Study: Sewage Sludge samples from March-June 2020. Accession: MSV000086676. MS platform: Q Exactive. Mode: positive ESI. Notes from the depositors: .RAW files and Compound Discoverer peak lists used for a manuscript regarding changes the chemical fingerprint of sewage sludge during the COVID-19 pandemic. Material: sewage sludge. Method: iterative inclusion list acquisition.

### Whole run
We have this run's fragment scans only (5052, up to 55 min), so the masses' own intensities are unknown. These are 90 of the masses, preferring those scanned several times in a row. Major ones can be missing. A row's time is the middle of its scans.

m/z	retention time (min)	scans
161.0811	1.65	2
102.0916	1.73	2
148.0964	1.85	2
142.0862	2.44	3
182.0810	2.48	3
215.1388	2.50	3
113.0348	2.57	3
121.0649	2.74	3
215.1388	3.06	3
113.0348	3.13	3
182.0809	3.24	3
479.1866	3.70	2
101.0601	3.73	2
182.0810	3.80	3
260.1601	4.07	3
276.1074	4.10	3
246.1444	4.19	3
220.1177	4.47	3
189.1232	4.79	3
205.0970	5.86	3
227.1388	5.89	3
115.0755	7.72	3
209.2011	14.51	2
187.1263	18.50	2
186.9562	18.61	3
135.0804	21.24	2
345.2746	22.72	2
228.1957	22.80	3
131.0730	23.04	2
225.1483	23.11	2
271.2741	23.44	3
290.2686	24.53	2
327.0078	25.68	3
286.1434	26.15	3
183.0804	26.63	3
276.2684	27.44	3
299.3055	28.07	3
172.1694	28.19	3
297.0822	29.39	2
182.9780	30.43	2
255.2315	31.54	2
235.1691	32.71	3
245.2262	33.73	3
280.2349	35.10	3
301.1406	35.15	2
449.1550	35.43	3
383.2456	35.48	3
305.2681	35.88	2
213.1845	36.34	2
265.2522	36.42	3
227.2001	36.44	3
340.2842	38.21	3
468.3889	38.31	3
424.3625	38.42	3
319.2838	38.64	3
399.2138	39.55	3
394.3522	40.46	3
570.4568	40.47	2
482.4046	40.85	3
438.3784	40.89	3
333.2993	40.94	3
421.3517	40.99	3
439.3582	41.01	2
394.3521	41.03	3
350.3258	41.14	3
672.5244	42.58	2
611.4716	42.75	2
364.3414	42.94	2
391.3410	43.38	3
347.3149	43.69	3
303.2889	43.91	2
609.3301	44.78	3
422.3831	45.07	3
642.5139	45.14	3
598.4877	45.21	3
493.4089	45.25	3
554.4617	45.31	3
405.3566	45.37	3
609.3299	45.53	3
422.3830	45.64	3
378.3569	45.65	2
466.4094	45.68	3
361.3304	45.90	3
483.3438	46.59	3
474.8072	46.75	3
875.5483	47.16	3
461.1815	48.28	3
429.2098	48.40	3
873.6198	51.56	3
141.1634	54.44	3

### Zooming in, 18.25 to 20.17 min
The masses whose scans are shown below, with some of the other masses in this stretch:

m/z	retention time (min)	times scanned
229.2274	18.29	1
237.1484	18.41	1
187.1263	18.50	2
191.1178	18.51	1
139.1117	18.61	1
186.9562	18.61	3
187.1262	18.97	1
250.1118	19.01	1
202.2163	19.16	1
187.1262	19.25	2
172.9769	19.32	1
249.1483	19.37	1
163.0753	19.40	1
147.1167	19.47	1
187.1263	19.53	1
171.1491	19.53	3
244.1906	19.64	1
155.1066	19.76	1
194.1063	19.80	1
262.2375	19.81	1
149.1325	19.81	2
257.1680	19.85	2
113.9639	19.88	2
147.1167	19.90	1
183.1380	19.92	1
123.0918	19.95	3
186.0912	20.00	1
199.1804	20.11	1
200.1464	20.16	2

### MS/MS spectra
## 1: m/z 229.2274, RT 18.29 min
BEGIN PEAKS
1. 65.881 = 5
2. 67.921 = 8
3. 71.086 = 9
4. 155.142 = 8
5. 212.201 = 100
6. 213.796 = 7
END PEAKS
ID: Composition C13H29N2O+; not identified further. This scan alone may not settle the call.

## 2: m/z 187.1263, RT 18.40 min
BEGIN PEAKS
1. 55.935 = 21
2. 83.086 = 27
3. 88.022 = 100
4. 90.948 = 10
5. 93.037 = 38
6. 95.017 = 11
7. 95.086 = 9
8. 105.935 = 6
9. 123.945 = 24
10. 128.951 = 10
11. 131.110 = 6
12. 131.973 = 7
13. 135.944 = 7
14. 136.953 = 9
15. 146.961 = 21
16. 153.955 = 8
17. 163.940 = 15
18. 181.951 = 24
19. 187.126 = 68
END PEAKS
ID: Ion formula probably C9H19N2S+. This spectrum alone may not be enough to confirm it.

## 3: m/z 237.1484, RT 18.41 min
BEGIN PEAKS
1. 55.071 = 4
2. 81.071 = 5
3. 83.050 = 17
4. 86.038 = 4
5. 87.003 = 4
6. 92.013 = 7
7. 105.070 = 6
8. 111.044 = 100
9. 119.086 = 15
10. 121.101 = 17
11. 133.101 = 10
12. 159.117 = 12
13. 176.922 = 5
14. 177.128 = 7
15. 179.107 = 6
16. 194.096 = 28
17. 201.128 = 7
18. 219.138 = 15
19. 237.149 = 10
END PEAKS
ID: Composition C14H21O3+; not identified further. Estimated probability 0.98.
Peak assignments: 81.071: C6H9+ (C8H12O3 lost) | 83.050: C5H7O+ (C9H14O2 lost) | 105.070: C8H9+ (C6H12O3 lost) | 111.044: C6H7O2+ (C8H14O lost) | 119.086: C9H11+ (C5H10O3 lost) | 121.101: C9H13+ (C5H8O3 lost) | 133.101: C10H13+ (C4H8O3 lost) | 159.117: C12H15+ (C2H6O3 lost) | 177.128: C12H17O+ (C2H4O2 lost) | 179.107: C11H15O2+ (C3H6O lost) | 201.128: C14H17O+ (2 H2O lost) | 219.138: C14H19O2+ (H2O lost) | 237.149: C14H21O3+ (precursor)

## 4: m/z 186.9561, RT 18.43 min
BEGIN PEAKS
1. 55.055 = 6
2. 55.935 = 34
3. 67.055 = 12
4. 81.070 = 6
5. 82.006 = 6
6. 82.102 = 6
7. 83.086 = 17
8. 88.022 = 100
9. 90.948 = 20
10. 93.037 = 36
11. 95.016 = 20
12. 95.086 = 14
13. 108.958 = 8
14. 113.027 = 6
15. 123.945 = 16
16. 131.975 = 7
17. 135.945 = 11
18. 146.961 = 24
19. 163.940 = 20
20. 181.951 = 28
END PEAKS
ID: Likely inorganic or metal-containing ion. This scan alone may not settle the call. Estimated probability 0.78.

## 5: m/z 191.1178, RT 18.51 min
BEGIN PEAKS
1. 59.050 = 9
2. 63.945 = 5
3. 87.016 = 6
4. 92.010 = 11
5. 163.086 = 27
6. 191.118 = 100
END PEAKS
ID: Likely formula C11H14N2O ([M+H]+, ion C11H15N2O+). Estimated probability 0.90.
Peak assignments: 59.050: C3H7O+ (C8H8N2 lost) | 163.086: C9H11N2O+ (C2H4 lost) | 191.118: C11H15N2O+ (precursor)

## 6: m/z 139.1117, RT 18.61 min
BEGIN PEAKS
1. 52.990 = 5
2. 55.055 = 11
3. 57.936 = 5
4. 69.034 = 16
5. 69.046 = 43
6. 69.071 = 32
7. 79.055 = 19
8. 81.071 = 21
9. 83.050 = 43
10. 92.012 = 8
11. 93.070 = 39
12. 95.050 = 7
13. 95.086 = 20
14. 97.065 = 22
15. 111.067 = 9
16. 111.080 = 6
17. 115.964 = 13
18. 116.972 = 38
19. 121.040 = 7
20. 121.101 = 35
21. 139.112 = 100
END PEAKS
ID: Composition C9H15O+; not identified further. Estimated probability 1.00.
Ranked candidates: 2,4-Nonadienal, CCCCC=CC=CC=O as [M+H]+, p=0.14 | -Nonanolactone, CCCCCC1CCC(=O)O1 as [M+H-H2O]+, p=0.03 | 7-methylocta-1,6-dien-3-one, C=CC(=O)CCC=C(C)C as [M+H]+, p=0.03 | other, p=0.80
Peak assignments: 55.055: C4H7+ (C5H8O lost) | 69.034: C4H5O+ (C5H10 lost) | 69.071: C5H9+ (C4H6O lost) | 79.055: C6H7+ (C3H8O lost) | 81.071: C6H9+ (C3H6O lost) | 83.050: C5H7O+ (C4H8 lost) | 93.070: C7H9+ (C2H6O lost) | 95.050: C6H7O+ (C3H8 lost) | 95.086: C7H11+ (C2H4O lost) | 97.065: C6H9O+ (C3H6 lost) | 111.080: C7H11O+ (C2H4 lost) | 121.101: C9H13+ (H2O lost) | 139.112: C9H15O+ (precursor)

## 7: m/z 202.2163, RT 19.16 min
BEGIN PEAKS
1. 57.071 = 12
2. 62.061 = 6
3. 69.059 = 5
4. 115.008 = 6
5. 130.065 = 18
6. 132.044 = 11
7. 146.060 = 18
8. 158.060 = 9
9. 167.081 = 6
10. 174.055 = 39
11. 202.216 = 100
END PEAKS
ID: Ion formula probably C12H28NO+.

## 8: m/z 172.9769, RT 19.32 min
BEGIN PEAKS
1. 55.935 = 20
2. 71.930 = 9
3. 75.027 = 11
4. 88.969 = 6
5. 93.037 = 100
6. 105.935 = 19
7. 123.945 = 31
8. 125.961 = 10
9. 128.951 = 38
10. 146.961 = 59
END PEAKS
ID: Likely inorganic or metal-containing ion. Estimated probability 0.65.

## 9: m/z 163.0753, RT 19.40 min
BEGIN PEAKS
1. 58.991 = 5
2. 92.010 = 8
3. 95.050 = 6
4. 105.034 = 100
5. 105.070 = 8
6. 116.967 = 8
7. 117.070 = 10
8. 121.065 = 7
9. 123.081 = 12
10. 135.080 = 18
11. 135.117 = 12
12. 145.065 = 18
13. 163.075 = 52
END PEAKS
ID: Tentatively Benzoylacetone, CC(=O)CC(=O)c1ccccc1 (C10H10O2, [M+H]+). Estimated probability 0.67.
Ranked candidates for C10H10O2 [M+H]+: Benzoylacetone, CC(=O)CC(=O)c1ccccc1, p=0.67 | Allyl benzoate, C=CCOC(=O)c1ccccc1, p=0.14 | other, p=0.19
Peak assignments: 95.050: C6H7O+ (C4H4O lost) | 105.034: C7H5O+ (C3H6O lost) | 105.070: C8H9+ (C2H2O2 lost) | 117.070: C9H9+ (CH2O2 lost) | 121.065: C8H9O+ (C2H2O lost) | 135.080: C9H11O+ (CO lost) | 145.065: C10H9O+ (H2O lost) | 163.075: C10H11O2+ (precursor)

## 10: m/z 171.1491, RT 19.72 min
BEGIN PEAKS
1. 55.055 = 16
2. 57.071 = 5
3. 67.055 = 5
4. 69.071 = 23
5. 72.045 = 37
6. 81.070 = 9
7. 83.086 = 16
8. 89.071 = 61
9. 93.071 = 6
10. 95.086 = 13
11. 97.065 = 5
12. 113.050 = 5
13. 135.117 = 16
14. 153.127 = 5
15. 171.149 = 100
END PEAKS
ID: Tentatively 3-Cyclohexyl-1,1-dimethylurea, CN(C)C(=O)NC1CCCCC1 (C9H18N2O, [M+H]+). Estimated probability 0.59.
Ranked candidates for C9H18N2O [M+H]+: 3-Cyclohexyl-1,1-dimethylurea, CN(C)C(=O)NC1CCCCC1, p=0.59 | other, p=0.41
Peak assignments: 55.055: C4H7+ (C5H12N2O lost) | 57.071: C4H9+ (C5H10N2O lost) | 67.055: C5H7+ (C4H12N2O lost) | 69.071: C5H9+ (C4H10N2O lost) | 72.045: C3H6NO+ (C6H13N lost) | 81.070: C6H9+ (C3H10N2O lost) | 83.086: C6H11+ (C3H8N2O lost) | 89.071: C3H9N2O+ (C6H10 lost) | 93.071: C7H9+ | 95.086: C7H11+ (C2H8N2O lost) | 97.065: C6H9O+ (C3H10N2 lost) | 171.149: C9H19N2O+ (precursor)

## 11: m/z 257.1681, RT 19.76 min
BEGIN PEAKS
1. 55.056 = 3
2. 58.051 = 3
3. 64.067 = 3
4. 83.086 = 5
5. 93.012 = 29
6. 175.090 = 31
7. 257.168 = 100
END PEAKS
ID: Likely formula C13H24N2OS ([M+H]+, ion C13H25N2OS+). Estimated probability 0.98.
Peak assignments: 83.086: C6H11+ (C7H14N2OS lost) | 175.090: C7H15N2OS+ (C6H10 lost) | 257.168: C13H25N2OS+ (precursor)

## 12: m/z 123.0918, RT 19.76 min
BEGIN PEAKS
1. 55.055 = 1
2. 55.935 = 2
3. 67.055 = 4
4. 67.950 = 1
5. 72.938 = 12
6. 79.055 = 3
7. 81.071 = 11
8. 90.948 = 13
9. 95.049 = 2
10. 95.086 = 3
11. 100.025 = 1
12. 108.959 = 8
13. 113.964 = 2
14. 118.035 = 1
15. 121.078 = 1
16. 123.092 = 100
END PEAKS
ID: Ion formula probably C7H11N2+. This spectrum alone may not be enough to confirm it.

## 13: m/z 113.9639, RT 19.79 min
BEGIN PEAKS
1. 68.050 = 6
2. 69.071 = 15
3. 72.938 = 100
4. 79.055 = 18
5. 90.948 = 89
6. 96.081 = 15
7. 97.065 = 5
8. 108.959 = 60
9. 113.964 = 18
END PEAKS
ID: Probably not a sample metabolite as such: iron adduct ion, FeC2H4NO+. Estimated probability 0.97.

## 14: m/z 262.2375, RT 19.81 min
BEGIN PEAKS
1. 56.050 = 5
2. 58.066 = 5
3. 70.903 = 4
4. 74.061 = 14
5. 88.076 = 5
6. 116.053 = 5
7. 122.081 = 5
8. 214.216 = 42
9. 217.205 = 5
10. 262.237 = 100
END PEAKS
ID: [M+H]+ of C14H31NO3; a weak lead is N,N-bis(2-hydroxyethyl)decan-1-amine oxide, CCCCCCCCCC[N+]([O-])(CCO)CCO or something close to it. Estimated probability 0.63.
Peak assignments: 56.050: C3H6N+ | 58.066: C3H8N+ | 74.061: C3H8NO+ (C11H24O2 lost) | 88.076: C4H10NO+ (C10H22O2 lost) | 122.081: C4H12NO3+ (C10H20 lost) | 214.216: C13H28NO+ (CH4O2 lost) | 262.237: C14H32NO3+ (precursor)

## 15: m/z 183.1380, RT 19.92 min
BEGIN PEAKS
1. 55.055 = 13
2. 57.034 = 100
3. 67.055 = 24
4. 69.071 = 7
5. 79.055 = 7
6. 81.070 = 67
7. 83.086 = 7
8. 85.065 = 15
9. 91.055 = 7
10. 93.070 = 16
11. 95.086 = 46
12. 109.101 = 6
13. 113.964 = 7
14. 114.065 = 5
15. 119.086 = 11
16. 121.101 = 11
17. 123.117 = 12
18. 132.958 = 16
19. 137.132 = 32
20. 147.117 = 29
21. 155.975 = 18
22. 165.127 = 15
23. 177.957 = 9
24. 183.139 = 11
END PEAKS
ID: Composition C11H19O2+; not identified further. Estimated probability 1.00.
Peak assignments: 55.055: C4H7+ (C7H12O2 lost) | 57.034: C3H5O+ (C8H14O lost) | 67.055: C5H7+ (C6H12O2 lost) | 69.071: C5H9+ (C6H10O2 lost) | 79.055: C6H7+ (C5H12O2 lost) | 81.070: C6H9+ (C5H10O2 lost) | 83.086: C6H11+ (C5H8O2 lost) | 85.065: C5H9O+ (C6H10O lost) | 91.055: C7H7+ | 93.070: C7H9+ (C4H10O2 lost) | 95.086: C7H11+ (C4H8O2 lost) | 109.101: C8H13+ (C3H6O2 lost) | 119.086: C9H11+ | 121.101: C9H13+ (C2H6O2 lost) | 123.117: C9H15+ (C2H4O2 lost) | 137.132: C10H17+ (CH2O2 lost) | 147.117: C11H15+ (2 H2O lost) | 165.127: C11H17O+ (H2O lost) | 183.139: C11H19O2+ (precursor)

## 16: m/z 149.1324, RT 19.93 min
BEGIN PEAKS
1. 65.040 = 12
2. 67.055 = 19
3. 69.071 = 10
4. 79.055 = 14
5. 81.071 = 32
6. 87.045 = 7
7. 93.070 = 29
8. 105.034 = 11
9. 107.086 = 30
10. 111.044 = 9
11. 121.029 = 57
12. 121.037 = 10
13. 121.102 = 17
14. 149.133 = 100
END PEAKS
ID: Composition C11H17+; not identified further. Estimated probability 1.00.
Peak assignments: 65.040: C5H5+ (C6H12 lost) | 67.055: C5H7+ (C6H10 lost) | 69.071: C5H9+ (C6H8 lost) | 79.055: C6H7+ (C5H10 lost) | 81.071: C6H9+ (C5H8 lost) | 93.070: C7H9+ (C4H8 lost) | 107.086: C8H11+ (C3H6 lost) | 121.102: C9H13+ (C2H4 lost) | 149.133: C11H17+ (precursor)

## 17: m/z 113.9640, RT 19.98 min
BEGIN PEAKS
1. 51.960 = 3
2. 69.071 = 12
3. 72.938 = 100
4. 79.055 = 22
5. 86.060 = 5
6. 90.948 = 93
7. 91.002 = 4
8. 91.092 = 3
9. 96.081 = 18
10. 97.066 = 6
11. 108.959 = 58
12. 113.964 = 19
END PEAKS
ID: Probably not a sample metabolite as such: iron adduct ion, FeC2H4NO+. Estimated probability 0.97.

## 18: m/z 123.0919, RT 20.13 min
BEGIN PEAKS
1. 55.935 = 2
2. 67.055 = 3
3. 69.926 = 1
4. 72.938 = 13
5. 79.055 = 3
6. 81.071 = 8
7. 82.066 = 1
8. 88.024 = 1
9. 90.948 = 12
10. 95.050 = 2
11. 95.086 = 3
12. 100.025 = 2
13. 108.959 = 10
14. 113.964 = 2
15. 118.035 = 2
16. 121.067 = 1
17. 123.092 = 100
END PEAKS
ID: Small ions: 95.086 C7H11+, 81.071 C6H9+, 79.055 C6H7+, 67.055 C5H7+. No confident formula. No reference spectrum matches.

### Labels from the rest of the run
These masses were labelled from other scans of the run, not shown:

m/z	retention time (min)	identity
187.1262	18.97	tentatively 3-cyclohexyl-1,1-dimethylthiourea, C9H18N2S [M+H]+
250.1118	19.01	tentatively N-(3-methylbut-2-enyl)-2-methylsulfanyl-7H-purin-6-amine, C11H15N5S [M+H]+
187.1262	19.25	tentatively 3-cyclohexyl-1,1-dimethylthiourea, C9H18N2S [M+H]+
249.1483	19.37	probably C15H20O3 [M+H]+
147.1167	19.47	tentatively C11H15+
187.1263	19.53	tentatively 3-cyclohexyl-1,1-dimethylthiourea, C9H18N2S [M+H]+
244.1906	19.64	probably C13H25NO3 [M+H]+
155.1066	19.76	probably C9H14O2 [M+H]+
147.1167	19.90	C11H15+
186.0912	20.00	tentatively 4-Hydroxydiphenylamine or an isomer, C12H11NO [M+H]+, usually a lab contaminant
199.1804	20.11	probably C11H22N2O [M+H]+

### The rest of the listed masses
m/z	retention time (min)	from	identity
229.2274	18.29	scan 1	probably C13H29N2O+
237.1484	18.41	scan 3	C14H21O3+
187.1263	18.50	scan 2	tentatively C9H19N2S+
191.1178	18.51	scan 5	probably C11H14N2O [M+H]+
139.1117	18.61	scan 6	C9H15O+
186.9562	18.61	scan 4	probably an inorganic or metal-containing ion
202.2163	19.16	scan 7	tentatively C12H28NO+
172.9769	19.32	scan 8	probably an inorganic or metal-containing ion
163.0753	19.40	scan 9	tentatively Benzoylacetone, C10H10O2 [M+H]+
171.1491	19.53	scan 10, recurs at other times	tentatively 3-Cyclohexyl-1,1-dimethylurea, C9H18N2O [M+H]+ (perhaps background, or a peak's tail)
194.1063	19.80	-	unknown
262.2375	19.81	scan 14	tentatively N,N-bis(2-hydroxyethyl)decan-1-amine oxide or an isomer, C14H31NO3 [M+H]+, usually a lab contaminant
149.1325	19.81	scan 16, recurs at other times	C11H17+ (perhaps background, or a peak's tail)
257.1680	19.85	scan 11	probably C13H24N2OS [M+H]+
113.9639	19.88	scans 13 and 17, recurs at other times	probably an iron adduct ion (perhaps background, or a peak's tail)
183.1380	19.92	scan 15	C11H19O2+
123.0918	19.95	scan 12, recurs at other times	tentatively C7H11N2+ (perhaps background, or a peak's tail)
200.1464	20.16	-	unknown